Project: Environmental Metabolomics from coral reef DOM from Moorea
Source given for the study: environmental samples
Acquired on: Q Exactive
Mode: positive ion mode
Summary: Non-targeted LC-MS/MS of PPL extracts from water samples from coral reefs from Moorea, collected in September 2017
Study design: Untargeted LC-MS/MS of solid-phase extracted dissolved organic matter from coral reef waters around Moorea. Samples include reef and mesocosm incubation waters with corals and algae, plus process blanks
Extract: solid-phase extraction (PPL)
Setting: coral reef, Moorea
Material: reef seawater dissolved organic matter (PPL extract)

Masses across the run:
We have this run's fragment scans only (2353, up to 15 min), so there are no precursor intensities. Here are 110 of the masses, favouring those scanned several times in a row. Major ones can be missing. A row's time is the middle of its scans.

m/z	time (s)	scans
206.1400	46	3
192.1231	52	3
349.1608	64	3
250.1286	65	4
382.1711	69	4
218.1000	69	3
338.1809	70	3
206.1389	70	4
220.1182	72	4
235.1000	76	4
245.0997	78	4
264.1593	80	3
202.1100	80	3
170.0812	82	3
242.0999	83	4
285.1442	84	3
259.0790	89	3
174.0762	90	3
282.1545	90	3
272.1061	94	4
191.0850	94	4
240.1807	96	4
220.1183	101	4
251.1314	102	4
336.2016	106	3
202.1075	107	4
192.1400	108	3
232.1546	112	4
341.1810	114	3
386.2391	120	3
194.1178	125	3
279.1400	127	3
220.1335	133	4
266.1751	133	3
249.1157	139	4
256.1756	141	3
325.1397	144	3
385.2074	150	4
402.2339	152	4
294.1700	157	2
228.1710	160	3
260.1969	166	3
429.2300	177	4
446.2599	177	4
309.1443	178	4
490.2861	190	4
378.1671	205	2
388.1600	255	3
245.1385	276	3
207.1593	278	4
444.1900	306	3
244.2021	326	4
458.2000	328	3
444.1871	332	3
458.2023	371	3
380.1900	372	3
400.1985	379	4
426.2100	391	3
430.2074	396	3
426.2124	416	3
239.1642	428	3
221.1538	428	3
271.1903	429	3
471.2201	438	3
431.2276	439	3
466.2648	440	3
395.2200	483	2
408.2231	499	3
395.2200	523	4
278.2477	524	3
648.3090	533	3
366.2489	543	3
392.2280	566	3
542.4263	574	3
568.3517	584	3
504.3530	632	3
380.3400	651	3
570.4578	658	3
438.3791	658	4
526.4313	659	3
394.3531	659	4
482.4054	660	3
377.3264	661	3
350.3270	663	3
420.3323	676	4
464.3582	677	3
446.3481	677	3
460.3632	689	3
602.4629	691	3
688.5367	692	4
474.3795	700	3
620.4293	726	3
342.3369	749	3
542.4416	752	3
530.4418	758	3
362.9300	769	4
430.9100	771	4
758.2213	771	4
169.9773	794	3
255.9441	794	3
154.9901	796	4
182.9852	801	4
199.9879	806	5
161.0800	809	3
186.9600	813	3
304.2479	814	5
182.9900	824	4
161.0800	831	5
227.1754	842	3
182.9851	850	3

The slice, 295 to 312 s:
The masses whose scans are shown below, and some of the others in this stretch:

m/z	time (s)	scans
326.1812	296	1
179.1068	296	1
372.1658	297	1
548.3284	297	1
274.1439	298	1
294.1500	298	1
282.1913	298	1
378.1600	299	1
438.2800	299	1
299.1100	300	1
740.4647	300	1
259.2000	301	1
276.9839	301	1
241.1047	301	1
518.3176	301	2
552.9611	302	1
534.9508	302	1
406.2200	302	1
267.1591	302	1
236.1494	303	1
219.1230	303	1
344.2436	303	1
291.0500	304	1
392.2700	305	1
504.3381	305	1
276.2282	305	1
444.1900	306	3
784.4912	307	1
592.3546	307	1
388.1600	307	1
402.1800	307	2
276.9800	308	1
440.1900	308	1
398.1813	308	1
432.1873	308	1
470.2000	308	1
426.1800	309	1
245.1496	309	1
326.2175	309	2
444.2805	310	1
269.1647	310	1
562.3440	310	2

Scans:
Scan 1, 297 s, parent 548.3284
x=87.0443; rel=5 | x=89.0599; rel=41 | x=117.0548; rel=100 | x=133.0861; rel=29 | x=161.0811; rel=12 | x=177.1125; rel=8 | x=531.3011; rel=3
Peaks explained: 117.0548 C5H9O3+, 89.0599 C4H9O2+. [M+NH4]+ of C23H46O13, probably COC(=O)COCCOCCOCCOCCOCCOCCOCCOCCOCCOCCO.
Chance of each structure for C23H46O13 [M+NH4]+: COC(=O)COCCOCCOCCOCCOCCOCCOCCOCCOCCOCCO, p=0.73; O=C(O)CCOCCOCCOCCOCCOCCOCCOCCOCCOCCOCCO, p=0.04; none of these, p=0.23

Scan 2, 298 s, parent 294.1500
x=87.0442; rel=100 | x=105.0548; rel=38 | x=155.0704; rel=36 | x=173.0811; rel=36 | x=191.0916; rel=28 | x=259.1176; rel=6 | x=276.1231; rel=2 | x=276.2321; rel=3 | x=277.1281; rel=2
Small ions: 173.0811 C8H13O4+, 105.0548 C4H9O3+, 87.0442 C4H7O2+.

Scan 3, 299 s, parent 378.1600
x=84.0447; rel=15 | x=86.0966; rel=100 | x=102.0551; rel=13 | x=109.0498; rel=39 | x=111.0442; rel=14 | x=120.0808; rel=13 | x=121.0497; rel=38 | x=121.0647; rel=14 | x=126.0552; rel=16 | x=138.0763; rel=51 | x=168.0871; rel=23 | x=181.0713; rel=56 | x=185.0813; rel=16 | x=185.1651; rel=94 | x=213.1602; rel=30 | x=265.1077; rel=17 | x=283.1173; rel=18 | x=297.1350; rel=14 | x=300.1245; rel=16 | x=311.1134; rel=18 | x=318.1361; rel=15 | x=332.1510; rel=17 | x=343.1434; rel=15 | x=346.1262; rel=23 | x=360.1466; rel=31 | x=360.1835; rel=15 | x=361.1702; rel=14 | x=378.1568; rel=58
Small ions: 126.0552 C6H8NO2+, 121.0497 C4H9O4+, 109.0498 C3H9O4+, 86.0966 C5H12N+, 84.0447 C4H6NO+.

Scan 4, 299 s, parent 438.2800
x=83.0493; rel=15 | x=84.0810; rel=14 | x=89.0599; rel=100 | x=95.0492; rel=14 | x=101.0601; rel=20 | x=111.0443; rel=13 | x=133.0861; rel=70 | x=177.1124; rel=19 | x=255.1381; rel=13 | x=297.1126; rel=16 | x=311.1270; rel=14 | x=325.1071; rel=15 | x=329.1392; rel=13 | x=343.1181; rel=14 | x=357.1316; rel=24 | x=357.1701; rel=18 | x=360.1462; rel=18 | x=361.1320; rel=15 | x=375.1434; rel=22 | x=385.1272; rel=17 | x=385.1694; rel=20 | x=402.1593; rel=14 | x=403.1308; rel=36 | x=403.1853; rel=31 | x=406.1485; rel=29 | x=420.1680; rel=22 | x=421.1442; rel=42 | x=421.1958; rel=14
Small ions: 133.0861 C6H13O3+, 101.0601 C5H9O2+, 95.0492 C6H7O+, 89.0599 C4H9O2+, 83.0493 C5H7O+.

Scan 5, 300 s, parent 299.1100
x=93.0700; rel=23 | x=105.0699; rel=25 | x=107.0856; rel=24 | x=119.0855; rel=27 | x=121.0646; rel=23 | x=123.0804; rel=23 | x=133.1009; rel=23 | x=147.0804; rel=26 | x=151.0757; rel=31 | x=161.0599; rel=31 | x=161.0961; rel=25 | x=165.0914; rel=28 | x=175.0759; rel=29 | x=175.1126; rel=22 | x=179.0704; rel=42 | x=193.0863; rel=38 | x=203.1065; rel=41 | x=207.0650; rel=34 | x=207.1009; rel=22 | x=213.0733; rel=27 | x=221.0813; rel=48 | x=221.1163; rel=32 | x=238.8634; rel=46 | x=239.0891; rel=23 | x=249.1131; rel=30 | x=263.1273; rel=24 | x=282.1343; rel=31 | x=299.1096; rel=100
Mass differences fit C2H4O2 to 239.0891. Likely formula C12H20O7 ([M+Na]+, ion C12H20NaO7+). A better scan would help confirm this.
Chance of each structure for C12H20O7 [M+Na]+: 3R-[3R-(3R-Hydroxybutyryloxy)-butyryloxy)buteric acid, CC(O)CC(=O)OC(C)CC(=O)OC(C)CC(=O)O, p=0.20; none of these, p=0.80

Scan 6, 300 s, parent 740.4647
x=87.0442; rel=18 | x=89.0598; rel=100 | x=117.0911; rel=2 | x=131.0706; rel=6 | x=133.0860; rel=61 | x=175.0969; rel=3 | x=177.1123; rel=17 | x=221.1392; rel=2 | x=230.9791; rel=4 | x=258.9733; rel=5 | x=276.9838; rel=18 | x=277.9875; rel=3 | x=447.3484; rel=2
Fragments: 133.0860 C6H13O3+, 89.0598 C4H9O2+, 87.0442 C4H7O2+. [M+NH4]+ of C32H66O17, probably HO-PEG16-OH, OCCOCCOCCOCCOCCOCCOCCOCCOCCOCCOCCOCCOCCOCCOCCOCCO.
Chance of each structure for C32H66O17 [M+NH4]+: HO-PEG16-OH, OCCOCCOCCOCCOCCOCCOCCOCCOCCOCCOCCOCCOCCOCCOCCOCCO, p=0.82; none of these, p=0.18

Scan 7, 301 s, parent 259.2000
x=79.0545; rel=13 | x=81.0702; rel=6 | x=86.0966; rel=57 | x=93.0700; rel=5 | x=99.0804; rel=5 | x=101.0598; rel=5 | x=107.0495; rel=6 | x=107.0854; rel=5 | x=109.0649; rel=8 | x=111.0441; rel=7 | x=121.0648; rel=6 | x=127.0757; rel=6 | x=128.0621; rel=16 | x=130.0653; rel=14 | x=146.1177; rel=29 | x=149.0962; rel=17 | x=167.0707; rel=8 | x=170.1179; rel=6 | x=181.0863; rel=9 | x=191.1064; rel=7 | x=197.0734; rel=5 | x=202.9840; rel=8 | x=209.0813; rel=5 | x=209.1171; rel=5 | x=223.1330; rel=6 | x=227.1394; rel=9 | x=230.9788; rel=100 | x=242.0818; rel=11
Small ions: 170.1179 C9H16NO2+, 146.1177 C7H16NO2+, 127.0757 C7H11O2+, 86.0966 C5H12N+, 81.0702 C6H9+.

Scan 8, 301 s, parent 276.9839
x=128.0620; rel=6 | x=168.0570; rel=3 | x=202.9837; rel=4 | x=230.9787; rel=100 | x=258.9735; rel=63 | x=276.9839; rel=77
Reads as inorganic or metal-containing ion.

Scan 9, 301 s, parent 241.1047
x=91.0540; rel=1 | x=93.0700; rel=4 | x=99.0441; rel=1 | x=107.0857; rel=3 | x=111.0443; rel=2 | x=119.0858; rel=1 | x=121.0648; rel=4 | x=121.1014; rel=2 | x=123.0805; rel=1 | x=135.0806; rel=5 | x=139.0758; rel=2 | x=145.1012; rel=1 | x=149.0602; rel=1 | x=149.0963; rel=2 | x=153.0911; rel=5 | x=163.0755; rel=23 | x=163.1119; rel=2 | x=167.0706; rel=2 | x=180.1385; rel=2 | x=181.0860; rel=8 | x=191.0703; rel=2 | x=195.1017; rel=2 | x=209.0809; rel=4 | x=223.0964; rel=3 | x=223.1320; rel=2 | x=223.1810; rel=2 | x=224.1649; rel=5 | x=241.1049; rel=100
Fragments: 181.0860 C10H13O3+, 163.0755 C10H11O2+, 153.0911 C9H13O2+, 135.0806 C9H11O+. Likely formula C10H18O5 ([M+Na]+, ion C10H18NaO5+).

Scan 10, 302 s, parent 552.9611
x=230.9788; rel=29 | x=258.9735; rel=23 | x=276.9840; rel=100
Reads as inorganic or metal-containing ion.

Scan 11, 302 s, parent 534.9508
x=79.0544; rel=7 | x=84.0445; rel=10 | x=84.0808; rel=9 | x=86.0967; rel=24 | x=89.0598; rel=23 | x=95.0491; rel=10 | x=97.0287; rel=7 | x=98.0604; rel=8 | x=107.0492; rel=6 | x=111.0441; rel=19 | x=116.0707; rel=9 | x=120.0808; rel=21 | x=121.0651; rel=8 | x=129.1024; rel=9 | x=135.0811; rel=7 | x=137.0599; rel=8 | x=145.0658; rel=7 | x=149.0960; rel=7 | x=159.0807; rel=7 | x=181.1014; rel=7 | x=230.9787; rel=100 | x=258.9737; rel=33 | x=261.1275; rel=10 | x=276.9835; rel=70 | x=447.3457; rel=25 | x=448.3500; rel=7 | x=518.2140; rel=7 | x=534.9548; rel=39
Small ions: 120.0808 C8H10N+, 111.0441 C6H7O2+, 95.0491 C6H7O+, 89.0598 C4H9O2+, 86.0967 C5H12N+.

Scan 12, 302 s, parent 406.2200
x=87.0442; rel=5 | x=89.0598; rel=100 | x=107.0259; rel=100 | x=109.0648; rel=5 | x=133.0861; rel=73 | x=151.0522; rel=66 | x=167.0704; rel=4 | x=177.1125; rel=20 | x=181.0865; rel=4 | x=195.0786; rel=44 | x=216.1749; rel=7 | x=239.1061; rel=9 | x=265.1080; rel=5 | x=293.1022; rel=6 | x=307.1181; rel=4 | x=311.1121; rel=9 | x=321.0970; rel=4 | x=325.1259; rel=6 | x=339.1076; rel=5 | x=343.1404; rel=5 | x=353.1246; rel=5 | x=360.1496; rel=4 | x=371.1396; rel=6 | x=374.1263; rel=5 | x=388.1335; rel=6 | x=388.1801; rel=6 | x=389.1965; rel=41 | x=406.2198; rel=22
Fragment formulas: 195.0786 C8H16ClO3+, 177.1125 C8H17O4+, 151.0522 C6H12ClO2+, 133.0861 C6H13O3+, 107.0259 C4H8ClO+, 89.0598 C4H9O2+. Tentatively OCCOCCOCCOCCOCCOCCOCCOCCCl (C16H33ClO8, [M+NH4]+).
Chance of each structure for C16H33ClO8 [M+NH4]+: OCCOCCOCCOCCOCCOCCOCCOCCCl, p=0.66; none of these, p=0.34

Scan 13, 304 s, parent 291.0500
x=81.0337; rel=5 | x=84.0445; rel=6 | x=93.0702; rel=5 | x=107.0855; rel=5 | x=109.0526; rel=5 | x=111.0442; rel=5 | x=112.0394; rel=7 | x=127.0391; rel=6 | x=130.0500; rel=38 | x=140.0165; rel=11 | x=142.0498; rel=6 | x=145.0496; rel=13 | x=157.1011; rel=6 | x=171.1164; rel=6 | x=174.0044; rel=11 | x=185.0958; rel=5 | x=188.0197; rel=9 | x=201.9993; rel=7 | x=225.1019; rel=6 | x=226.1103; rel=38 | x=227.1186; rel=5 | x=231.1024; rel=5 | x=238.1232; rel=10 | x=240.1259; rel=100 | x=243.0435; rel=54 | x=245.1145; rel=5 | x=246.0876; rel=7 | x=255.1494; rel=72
Small ions: 142.0498 C6H8NO3+, 130.0500 C5H8NO3+, 127.0391 C6H7O3+, 112.0394 C5H6NO2+, 84.0445 C4H6NO+.

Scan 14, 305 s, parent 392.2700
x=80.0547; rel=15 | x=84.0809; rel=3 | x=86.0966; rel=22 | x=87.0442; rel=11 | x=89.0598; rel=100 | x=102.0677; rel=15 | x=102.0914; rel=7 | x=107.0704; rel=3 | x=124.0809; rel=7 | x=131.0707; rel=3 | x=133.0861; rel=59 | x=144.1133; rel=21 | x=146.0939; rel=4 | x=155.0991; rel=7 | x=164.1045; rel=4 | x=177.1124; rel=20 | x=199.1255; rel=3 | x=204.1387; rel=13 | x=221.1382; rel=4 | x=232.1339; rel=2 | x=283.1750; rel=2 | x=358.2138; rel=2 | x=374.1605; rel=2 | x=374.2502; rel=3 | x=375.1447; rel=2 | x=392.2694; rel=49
Small ions: 144.1133 C6H14N3O+, 133.0861 C6H13O3+, 89.0598 C4H9O2+, 87.0442 C4H7O2+, 86.0966 C5H12N+.

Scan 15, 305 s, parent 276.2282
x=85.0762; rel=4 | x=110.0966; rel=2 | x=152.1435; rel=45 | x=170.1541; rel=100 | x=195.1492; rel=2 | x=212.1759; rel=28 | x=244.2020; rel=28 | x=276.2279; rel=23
Mass differences fit CH4O to 244.2020. Ion formula probably C13H30N3O3+. This ion alone may not settle the call.

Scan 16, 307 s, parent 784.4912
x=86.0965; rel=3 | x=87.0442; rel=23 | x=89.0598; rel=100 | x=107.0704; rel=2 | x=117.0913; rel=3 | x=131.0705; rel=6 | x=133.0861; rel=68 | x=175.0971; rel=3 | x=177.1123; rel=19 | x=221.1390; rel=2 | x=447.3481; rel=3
Fragment formulas: 133.0861 C6H13O3+, 89.0598 C4H9O2+, 87.0442 C4H7O2+. [M+NH4]+ of C34H70O18, probably HO-PEG17-OH, OCCOCCOCCOCCOCCOCCOCCOCCOCCOCCOCCOCCOCCOCCOCCOCCOCCO.
Chance of each structure for C34H70O18 [M+NH4]+: HO-PEG17-OH, OCCOCCOCCOCCOCCOCCOCCOCCOCCOCCOCCOCCOCCOCCOCCOCCOCCO, p=0.87; none of these, p=0.13

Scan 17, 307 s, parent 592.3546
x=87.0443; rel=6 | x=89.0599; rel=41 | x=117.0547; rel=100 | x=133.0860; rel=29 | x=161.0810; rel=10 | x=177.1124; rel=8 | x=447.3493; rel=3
Assigned ions: 117.0547 C5H9O3+, 89.0599 C4H9O2+. [M+NH4]+ of C25H50O14, probably COC(=O)COCCOCCOCCOCCOCCOCCOCCOCCOCCOCCOCCO.
Chance of each structure for C25H50O14 [M+NH4]+: COC(=O)COCCOCCOCCOCCOCCOCCOCCOCCOCCOCCOCCO, p=0.74; none of these, p=0.26

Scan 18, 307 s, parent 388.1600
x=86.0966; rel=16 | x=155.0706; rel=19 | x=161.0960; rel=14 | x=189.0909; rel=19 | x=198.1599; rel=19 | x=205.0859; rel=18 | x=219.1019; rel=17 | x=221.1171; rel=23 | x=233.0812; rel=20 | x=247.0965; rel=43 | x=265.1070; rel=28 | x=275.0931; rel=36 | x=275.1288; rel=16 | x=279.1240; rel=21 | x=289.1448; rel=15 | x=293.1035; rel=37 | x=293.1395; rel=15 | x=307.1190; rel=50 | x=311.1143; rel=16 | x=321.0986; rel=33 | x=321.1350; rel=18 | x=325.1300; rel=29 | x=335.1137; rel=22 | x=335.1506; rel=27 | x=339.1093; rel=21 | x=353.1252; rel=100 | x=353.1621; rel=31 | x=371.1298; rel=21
Assigned product ions: 265.1070 C14H17O5+, 247.0965 C14H15O4+. Likely formula C17H22O9 ([M+NH4]+, ion C17H26NO9+).

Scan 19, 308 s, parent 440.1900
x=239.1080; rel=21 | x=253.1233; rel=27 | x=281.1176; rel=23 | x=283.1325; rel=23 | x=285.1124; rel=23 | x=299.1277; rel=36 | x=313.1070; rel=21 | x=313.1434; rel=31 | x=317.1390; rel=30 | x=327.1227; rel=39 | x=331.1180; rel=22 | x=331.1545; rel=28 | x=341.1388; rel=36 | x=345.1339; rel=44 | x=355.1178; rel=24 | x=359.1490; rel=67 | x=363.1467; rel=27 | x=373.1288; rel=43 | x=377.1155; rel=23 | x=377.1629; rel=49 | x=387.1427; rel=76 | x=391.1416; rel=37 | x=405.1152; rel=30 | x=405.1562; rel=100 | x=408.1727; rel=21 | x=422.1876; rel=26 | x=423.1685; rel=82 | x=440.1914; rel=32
Peaks explained: 373.1288 C20H21O7+, 359.1490 C20H23O6+, 345.1339 C19H21O6+. Likely formula C21H26O9 ([M+NH4]+, ion C21H30NO9+).

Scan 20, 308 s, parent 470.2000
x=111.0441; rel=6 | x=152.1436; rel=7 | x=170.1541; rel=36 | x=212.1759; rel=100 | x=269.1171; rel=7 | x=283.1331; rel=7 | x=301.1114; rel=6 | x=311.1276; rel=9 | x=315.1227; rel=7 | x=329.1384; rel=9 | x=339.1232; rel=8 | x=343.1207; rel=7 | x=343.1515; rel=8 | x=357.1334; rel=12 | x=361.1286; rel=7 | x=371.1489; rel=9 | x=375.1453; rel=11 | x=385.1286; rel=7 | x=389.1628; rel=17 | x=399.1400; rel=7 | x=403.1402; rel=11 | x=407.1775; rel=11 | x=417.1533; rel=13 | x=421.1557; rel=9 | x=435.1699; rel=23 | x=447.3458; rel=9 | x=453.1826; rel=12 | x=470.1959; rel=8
Composition C20H33NNaO10+; not identified further. This ion alone may not settle the call.

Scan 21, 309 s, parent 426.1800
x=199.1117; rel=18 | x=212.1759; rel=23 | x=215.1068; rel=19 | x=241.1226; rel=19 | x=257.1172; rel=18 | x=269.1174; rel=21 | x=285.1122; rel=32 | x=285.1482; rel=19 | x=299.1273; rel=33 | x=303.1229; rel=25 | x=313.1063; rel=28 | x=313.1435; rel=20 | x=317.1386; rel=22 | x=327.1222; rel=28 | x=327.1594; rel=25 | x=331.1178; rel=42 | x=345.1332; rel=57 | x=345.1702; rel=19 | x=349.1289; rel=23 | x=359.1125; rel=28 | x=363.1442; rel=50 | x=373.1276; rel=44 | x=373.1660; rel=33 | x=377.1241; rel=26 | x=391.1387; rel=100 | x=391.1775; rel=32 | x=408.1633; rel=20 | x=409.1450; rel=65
No annotation.

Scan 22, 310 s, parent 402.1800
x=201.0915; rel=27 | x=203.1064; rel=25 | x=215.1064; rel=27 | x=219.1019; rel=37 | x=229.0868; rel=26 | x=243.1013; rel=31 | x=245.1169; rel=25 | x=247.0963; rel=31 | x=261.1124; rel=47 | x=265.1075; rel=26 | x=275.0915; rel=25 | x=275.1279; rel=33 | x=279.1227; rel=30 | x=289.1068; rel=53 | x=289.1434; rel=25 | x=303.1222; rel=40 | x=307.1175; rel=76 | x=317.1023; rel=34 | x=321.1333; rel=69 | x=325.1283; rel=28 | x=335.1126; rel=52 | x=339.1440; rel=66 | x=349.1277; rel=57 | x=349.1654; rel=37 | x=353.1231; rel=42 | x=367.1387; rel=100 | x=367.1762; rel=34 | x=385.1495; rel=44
Reads as calcium adduct ion (CaC17H32NO7+).

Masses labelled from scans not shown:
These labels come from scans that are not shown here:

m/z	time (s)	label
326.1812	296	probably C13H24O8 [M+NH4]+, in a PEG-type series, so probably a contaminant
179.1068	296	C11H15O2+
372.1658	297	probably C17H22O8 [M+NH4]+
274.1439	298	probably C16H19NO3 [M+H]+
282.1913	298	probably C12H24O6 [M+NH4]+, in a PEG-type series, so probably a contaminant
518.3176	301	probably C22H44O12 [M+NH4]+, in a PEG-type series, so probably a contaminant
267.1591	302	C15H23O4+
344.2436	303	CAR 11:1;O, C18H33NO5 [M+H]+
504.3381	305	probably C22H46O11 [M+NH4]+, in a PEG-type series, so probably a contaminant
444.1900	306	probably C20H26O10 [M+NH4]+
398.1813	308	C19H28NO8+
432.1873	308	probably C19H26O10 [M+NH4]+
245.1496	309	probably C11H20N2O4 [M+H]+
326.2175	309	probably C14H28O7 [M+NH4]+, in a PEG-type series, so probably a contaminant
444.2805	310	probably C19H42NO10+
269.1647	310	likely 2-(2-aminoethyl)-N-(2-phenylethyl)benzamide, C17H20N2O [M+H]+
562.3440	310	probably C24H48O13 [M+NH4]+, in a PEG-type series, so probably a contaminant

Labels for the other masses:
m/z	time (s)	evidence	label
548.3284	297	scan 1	likely COC(=O)COCCOCCOCCOCCOCCOCCOCCOCCOCCOCCO, C23H46O13 [M+NH4]+, usually a lab contaminant
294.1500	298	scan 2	not assigned
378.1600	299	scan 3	not assigned
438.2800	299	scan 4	not assigned
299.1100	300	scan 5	probably C12H20O7 [M+Na]+
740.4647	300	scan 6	likely HO-PEG16-OH, C32H66O17 [M+NH4]+, usually a lab contaminant
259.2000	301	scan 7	not assigned
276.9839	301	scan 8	probably an inorganic or metal-containing ion
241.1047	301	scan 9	probably C10H18O5 [M+Na]+
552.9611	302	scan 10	probably an inorganic or metal-containing ion
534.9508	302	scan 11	not assigned
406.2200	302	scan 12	tentatively OCCOCCOCCOCCOCCOCCOCCOCCCl, C16H33ClO8 [M+NH4]+, usually a lab contaminant
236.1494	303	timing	probably [M+NH4]+ of the molecule that gives 241.1047 (C10H18O5)
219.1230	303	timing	probably [M+H]+ of the molecule that gives 241.1047 (C10H18O5)
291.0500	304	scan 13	not assigned
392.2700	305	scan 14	not assigned
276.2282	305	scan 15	tentatively C13H30N3O3+
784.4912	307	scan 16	likely HO-PEG17-OH, C34H70O18 [M+NH4]+, usually a lab contaminant
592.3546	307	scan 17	likely COC(=O)COCCOCCOCCOCCOCCOCCOCCOCCOCCOCCOCCO, C25H50O14 [M+NH4]+, usually a lab contaminant
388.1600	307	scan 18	probably C17H22O9 [M+NH4]+
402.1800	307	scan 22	probably a calcium adduct ion
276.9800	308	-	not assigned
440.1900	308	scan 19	probably C21H26O9 [M+NH4]+
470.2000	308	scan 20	probably C20H33NNaO10+
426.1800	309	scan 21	not assigned

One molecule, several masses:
- At 301 s, 3 masses probably come from one molecule, C10H18O5: 241.1047 [M+Na]+, 219.1230 [M+H]+ and 236.1494 [M+NH4]+.